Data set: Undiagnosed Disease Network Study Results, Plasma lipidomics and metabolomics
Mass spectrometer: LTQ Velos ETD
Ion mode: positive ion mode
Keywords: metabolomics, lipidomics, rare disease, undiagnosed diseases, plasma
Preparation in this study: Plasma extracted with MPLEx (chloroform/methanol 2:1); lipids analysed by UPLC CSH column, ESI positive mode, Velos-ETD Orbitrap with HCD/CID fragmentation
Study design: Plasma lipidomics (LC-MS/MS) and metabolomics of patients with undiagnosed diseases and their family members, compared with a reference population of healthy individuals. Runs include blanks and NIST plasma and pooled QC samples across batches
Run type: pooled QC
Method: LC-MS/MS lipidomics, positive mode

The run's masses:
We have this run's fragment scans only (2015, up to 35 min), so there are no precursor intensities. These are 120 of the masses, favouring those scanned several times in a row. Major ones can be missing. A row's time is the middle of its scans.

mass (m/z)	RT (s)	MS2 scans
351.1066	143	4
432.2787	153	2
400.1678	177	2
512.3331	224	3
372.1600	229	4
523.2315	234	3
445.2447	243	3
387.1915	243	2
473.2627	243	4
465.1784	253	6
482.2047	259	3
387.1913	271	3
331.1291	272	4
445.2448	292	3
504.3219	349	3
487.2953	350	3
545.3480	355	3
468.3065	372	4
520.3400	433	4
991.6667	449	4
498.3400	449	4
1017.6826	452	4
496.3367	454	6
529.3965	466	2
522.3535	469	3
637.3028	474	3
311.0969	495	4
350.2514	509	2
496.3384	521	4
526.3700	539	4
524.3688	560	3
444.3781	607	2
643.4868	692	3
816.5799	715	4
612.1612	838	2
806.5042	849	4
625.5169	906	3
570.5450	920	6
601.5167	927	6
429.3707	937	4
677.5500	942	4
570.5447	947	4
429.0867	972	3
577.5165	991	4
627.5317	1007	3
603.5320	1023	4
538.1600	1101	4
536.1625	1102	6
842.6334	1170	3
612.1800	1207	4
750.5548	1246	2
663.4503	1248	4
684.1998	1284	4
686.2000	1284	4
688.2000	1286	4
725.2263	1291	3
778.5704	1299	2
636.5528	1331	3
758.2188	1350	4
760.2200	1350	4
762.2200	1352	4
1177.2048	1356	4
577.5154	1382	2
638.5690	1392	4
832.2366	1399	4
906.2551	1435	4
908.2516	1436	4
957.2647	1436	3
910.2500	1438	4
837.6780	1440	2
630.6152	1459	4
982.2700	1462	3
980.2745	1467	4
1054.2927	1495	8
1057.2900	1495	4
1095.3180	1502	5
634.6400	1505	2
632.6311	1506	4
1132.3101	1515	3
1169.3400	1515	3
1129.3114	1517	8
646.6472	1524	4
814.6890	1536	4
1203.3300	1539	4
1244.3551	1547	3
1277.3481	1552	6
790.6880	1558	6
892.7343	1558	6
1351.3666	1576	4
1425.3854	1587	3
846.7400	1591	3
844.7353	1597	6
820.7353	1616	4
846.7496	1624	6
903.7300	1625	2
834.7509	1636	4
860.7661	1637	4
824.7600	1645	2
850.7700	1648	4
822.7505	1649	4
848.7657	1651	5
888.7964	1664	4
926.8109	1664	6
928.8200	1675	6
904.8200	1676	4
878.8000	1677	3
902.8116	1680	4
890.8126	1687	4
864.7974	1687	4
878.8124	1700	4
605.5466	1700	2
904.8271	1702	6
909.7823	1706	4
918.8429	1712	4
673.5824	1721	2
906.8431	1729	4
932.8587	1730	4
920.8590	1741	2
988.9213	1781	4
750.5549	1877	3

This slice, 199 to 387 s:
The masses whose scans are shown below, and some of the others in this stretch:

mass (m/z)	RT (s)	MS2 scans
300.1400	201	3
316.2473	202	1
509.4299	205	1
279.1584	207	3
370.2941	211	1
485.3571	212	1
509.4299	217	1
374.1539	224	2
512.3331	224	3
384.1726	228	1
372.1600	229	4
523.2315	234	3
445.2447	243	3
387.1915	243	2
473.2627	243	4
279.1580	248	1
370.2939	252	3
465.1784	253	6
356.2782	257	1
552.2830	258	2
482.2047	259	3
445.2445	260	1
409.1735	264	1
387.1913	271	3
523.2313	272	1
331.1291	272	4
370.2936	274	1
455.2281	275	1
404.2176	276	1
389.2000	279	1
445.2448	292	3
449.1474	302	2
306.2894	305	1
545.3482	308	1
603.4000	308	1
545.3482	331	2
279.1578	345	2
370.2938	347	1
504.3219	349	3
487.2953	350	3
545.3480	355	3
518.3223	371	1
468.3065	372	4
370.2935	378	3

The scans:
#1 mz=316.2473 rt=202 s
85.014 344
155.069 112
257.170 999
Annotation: Ion formula probably C17H34NO4+. Much of the strong signal is not assigned to this ion.

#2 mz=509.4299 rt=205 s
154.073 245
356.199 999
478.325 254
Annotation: Ion formula probably C30H57N2O4+. A better scan would help confirm this.

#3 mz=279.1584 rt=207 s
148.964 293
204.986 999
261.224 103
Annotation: Ion formula probably C16H23O4+. A better scan would help confirm this. Much of the strong signal is not assigned to this ion.

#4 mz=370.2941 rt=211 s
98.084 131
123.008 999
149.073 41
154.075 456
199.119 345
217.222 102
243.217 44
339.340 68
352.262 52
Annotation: Ion formula probably C21H40NO4+. A better scan would help confirm this. Estimated probability 0.64.

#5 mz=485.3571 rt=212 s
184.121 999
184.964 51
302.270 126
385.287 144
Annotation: Likely formula C26H48N2O6 ([M+H]+, ion C26H49N2O6+). A better scan would help confirm this. Estimated probability 0.83.
Candidates for C26H48N2O6 [M+H]+, with the chance of each: CC1(C)CC(OC(=O)CCC(=O)OC2CC(C)(C)N(CCO)C(C)(C)C2)CC(C)(C)N1CCO 0.40 | CCON1C(C)(C)CC(OC(=O)CCC(=O)OC2CC(C)(C)N(OCC)C(C)(C)C2)CC1(C)C 0.04 | none of these 0.56
Fragment ions: 302.270: C20H34N2+•

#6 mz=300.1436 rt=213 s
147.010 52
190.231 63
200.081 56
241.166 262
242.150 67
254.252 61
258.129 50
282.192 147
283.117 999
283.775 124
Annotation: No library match. Candidate ion formulas, none certain: C14H22NO6+ 0.16. Mass differences fit NH3 to 283.117.

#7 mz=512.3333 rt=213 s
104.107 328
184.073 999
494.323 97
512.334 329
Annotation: Tentatively the lipid LPC 16:0;O (C24H50NO8P, [M+H]+). Estimated probability 0.99.
Fragment ions: 104.107: C5H14NO+ | 184.073: C5H15NO4P+ | 494.323: C24H49NO7P+ (H2O lost) | 512.334: precursor

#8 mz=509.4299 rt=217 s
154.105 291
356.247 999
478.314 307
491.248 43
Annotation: Ion formula probably C30H57N2O4+. A better scan would help confirm this. Much of the strong signal is not assigned to this ion.

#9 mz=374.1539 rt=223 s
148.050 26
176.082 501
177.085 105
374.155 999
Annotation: [M+H]+ of C19H22ClN5O; best candidate, uncertain: Trazodone, O=c1n(CCCN2CCN(c3cccc(Cl)c3)CC2)nc2ccccn12. The selected precursor is its M+2 isotope peak. Estimated probability 0.59.

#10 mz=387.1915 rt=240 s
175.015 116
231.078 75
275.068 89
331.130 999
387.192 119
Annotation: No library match. Candidate ion formulas, none certain: C19H32O6P+ 0.55; C24H28NaO3+ 0.08. If right, neutral C19H31O6P, [M+H]+. Assuming C19H32O6P+: assigned product ions: 331.130 C15H24O6P+, 275.068 C11H16O6P+, 231.078 C10H16O4P+, 175.015 C6H8O4P+. Mass differences fit C4H8 to 331.130.

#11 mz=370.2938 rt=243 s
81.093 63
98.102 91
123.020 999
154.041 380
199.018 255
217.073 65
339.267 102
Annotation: Ion formula probably C21H40NO4+. A better scan would help confirm this.

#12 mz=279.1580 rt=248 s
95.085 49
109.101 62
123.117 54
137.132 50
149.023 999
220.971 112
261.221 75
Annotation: Likely formula C16H22O4 ([M+H]+, ion C16H23O4+). Estimated probability 0.93.
Fragment ions: 95.085: C7H11+ (C9H12O4 lost) | 109.101: C8H13+ (C8H10O4 lost) | 123.117: C9H15+ (C7H8O4 lost) | 137.132: C10H17+ (C6H6O4 lost) | 149.023: C8H5O3+ (C8H18O lost)

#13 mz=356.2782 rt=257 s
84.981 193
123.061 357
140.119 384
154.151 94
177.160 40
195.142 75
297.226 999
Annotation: Ion formula probably C20H38NO4+. A better scan would help confirm this. Much of the strong signal is not assigned to this ion.

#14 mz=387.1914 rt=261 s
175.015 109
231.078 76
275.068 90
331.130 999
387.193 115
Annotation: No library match. Candidate ion formulas, none certain: C19H32O6P+ 0.56; C24H28NaO3+ 0.09. If right, neutral C19H31O6P, [M+H]+. Assuming C19H32O6P+: assigned product ions: 331.130 C15H24O6P+, 275.068 C11H16O6P+, 231.078 C10H16O4P+, 175.015 C6H8O4P+. Mass differences fit C4H8 to 331.130.

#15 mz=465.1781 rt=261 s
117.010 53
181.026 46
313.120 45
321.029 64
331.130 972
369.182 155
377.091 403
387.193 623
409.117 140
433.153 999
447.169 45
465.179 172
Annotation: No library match. Candidate ion formulas, none certain: C20H35O8P2+ 0.60. If right, neutral C20H34O8P2, [M+H]+. Assuming C20H35O8P2+: peaks explained: 447.169 C20H33O7P2+, 433.153 C19H31O7P2+, 409.117 C16H27O8P2+, 377.091 C15H23O7P2+, 369.182 C19H30O5P+, 321.029 C11H15O7P2+, 313.120 C15H22O5P+, 181.026 C5H10O5P+. Mass differences fit CH4O to 433.153, C4H8 to 409.117.

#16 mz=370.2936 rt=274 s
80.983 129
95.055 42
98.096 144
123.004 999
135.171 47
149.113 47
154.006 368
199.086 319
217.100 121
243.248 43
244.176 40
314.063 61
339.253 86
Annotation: Ion formula probably C21H40NO4+. A better scan would help confirm this.

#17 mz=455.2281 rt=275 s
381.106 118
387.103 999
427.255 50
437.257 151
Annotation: Ion formula probably C25H27N8O+. A better scan would help confirm this. Much of the strong signal is not assigned to this ion.

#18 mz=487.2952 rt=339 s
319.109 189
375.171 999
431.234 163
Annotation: [M+H]+ of C29H43O4P; best candidate, uncertain: CC(C)(C)c1cc2c(c(C(C)(C)C)c1)OP(=O)(O)Oc1c(cc(C(C)(C)C)cc1C(C)(C)C)C2. Estimated probability 0.53.
Candidates for C29H43O4P [M+H]+, with the chance of each: CC(C)(C)c1cc2c(c(C(C)(C)C)c1)OP(=O)(O)Oc1c(cc(C(C)(C)C)cc1C(C)(C)C)C2 0.53 | CC(C)(C)c1ccc2c(C(C)(C)C)c1Cc1c(C(C)(C)C)ccc(c1C(C)(C)C)OP(=O)(O)O2 0.04 | COP1(=O)Oc2c(cc(C(C)(C)C)cc2C(C)(C)C)-c2cc(C(C)(C)C)cc(C(C)(C)C)c2O1 0.04 | CC(C)(C)c1cc2c(c(C(C)(C)C)c1)Cc1c(cc(C(C)(C)C)cc1C(C)(C)C)OP(=O)(O)O2 0.04 | none of these 0.35
Fragment ions: 319.109: C17H20O4P+ (C12H24 lost) | 375.171: C21H28O4P+ (C8H16 lost) | 431.234: C25H36O4P+ (C4H8 lost)

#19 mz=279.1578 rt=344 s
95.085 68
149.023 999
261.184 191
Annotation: Tentatively Dibutyl phthalate, CCCCOC(=O)c1ccccc1C(=O)OCCCC or a related isomer (C16H22O4, [M+H]+). Estimated probability 0.50.
Fragment ions: 95.085: C7H11+ (C9H12O4 lost) | 149.023: C8H5O3+ (C8H18O lost)

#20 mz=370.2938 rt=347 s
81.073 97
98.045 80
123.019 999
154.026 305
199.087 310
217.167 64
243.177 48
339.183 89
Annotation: Ion formula probably C21H40NO4+. A better scan would help confirm this. Much of the strong signal is not assigned to this ion.

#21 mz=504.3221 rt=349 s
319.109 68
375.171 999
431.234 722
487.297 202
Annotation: Appears at about the same time as scan 18, and together they fit one molecule, C29H43O4P, as [M+H]+ there and [M+NH4]+ here. The ion is then C29H47NO4P+.
Candidates for C29H43O4P [M+NH4]+, with the chance of each: CC(C)(C)c1cc2c(c(C(C)(C)C)c1)OP(=O)(O)Oc1c(cc(C(C)(C)C)cc1C(C)(C)C)C2 0.47 | none of these 0.53
Fragment ions: 319.109: C17H20O4P+ (C12H27N lost) | 375.171: C21H28O4P+ (C8H19N lost) | 431.234: C25H36O4P+ (C4H11N lost) | 487.297: C29H44O4P+ (NH3 lost)

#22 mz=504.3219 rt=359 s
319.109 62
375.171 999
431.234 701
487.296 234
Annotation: This mass peaks at the same time as that of scan 18, and together they fit one molecule, C29H43O4P, as [M+H]+ there and [M+NH4]+ here. So this ion is probably C29H47NO4P+.
Candidates for C29H43O4P [M+NH4]+, with the chance of each: CC(C)(C)c1cc2c(c(C(C)(C)C)c1)OP(=O)(O)Oc1c(cc(C(C)(C)C)cc1C(C)(C)C)C2 0.47 | none of these 0.53
Fragment ions: 319.109: C17H20O4P+ (C12H27N lost) | 375.171: C21H28O4P+ (C8H19N lost) | 431.234: C25H36O4P+ (C4H11N lost) | 487.296: C29H44O4P+ (NH3 lost)

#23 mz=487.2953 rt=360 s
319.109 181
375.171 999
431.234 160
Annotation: [M+H]+ of C29H43O4P; best candidate, uncertain: CC(C)(C)c1cc2c(c(C(C)(C)C)c1)OP(=O)(O)Oc1c(cc(C(C)(C)C)cc1C(C)(C)C)C2. Estimated probability 0.54.
Candidates for C29H43O4P [M+H]+, with the chance of each: CC(C)(C)c1cc2c(c(C(C)(C)C)c1)OP(=O)(O)Oc1c(cc(C(C)(C)C)cc1C(C)(C)C)C2 0.54 | CC(C)(C)c1ccc2c(C(C)(C)C)c1Cc1c(C(C)(C)C)ccc(c1C(C)(C)C)OP(=O)(O)O2 0.04 | COP1(=O)Oc2c(cc(C(C)(C)C)cc2C(C)(C)C)-c2cc(C(C)(C)C)cc(C(C)(C)C)c2O1 0.04 | CC(C)(C)c1cc2c(c(C(C)(C)C)c1)Cc1c(cc(C(C)(C)C)cc1C(C)(C)C)OP(=O)(O)O2 0.04 | none of these 0.34
Fragment ions: 319.109: C17H20O4P+ (C12H24 lost) | 375.171: C21H28O4P+ (C8H16 lost) | 431.234: C25H36O4P+ (C4H8 lost)

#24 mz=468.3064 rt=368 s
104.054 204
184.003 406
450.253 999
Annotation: Ion formula probably C22H47NO7P+. Much of the strong signal is not assigned to this ion.

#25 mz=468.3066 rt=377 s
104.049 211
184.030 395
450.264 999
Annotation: Ion formula C22H47NO7P+; adduct and structure open. A better scan would help confirm this. Much of the strong signal is not assigned to this ion.

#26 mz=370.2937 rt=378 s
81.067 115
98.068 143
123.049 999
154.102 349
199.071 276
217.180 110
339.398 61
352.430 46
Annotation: Ion formula probably C21H40NO4+. Much of the strong signal is not assigned to this ion.

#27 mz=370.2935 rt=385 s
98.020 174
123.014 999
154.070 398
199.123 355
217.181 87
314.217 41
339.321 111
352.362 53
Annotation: Ion formula probably C21H40NO4+. A better scan would help confirm this. Much of the strong signal is not assigned to this ion.

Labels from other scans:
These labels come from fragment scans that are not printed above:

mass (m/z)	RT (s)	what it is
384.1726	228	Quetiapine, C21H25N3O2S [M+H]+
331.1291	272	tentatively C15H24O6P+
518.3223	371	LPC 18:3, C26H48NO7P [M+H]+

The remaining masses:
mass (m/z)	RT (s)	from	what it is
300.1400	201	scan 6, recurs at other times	unknown (perhaps background, or a peak's tail)
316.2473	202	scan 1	tentatively C17H34NO4+ (the spectrum may be mixed)
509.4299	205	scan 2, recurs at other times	tentatively C30H57N2O4+ (perhaps background, or a peak's tail)
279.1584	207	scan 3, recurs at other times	tentatively C16H23O4+ (the spectrum may be mixed) (perhaps background, or a peak's tail)
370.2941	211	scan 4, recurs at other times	tentatively C21H40NO4+ (perhaps background, or a peak's tail)
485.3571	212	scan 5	probably C26H48N2O6 [M+H]+
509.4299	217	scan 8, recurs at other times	tentatively C30H57N2O4+ (the spectrum may be mixed) (perhaps background, or a peak's tail)
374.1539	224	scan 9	perhaps an isotope peak of C19H23ClN5O+
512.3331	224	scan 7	tentatively LPC 16:0;O, C24H50NO8P [M+H]+
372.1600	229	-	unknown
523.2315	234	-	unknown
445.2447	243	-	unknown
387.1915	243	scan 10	unknown
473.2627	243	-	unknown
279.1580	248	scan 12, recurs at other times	probably C16H22O4 [M+H]+ (perhaps background, or a peak's tail)
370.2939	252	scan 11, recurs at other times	tentatively C21H40NO4+ (perhaps background, or a peak's tail)
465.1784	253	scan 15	unknown
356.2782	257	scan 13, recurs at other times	tentatively C20H38NO4+ (the spectrum may be mixed) (perhaps background, or a peak's tail)
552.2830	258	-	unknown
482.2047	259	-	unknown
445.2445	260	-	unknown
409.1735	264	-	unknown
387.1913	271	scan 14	unknown
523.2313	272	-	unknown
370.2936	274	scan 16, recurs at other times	tentatively C21H40NO4+ (perhaps background, or a peak's tail)
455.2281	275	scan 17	tentatively C25H27N8O+ (the spectrum may be mixed)
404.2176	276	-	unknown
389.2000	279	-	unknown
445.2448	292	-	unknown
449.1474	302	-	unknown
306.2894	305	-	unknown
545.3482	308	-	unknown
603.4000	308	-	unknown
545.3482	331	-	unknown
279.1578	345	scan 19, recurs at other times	tentatively Dibutyl phthalate or an isomer, C16H22O4 [M+H]+, usually a lab contaminant (perhaps background, or a peak's tail)
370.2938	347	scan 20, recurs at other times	tentatively C21H40NO4+ (the spectrum may be mixed) (perhaps background, or a peak's tail)
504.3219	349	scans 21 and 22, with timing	probably [M+NH4]+ of the molecule that gives 487.2953 (C29H43O4P), usually a lab contaminant
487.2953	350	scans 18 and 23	tentatively CC(C)(C)c1cc2c(c(C(C)(C)C)c1)OP(=O)(O)Oc1c(cc(C(C)(C)C)cc1C(C)(C)C)C2, C29H43O4P [M+H]+, usually a lab contaminant
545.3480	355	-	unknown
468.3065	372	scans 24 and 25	tentatively C22H47NO7P+ (the spectrum may be mixed)
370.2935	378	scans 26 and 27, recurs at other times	tentatively C21H40NO4+ (the spectrum may be mixed) (perhaps background, or a peak's tail)

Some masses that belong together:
- At 350 s, 2 masses probably come from one molecule, tentatively CC(C)(C)c1cc2c(c(C(C)(C)C)c1)OP(=O)(O)Oc1c(cc(C(C)(C)C)cc1C(C)(C)C)C2 (C29H43O4P), usually a lab contaminant: 487.2953 [M+H]+ and 504.3219 [M+NH4]+.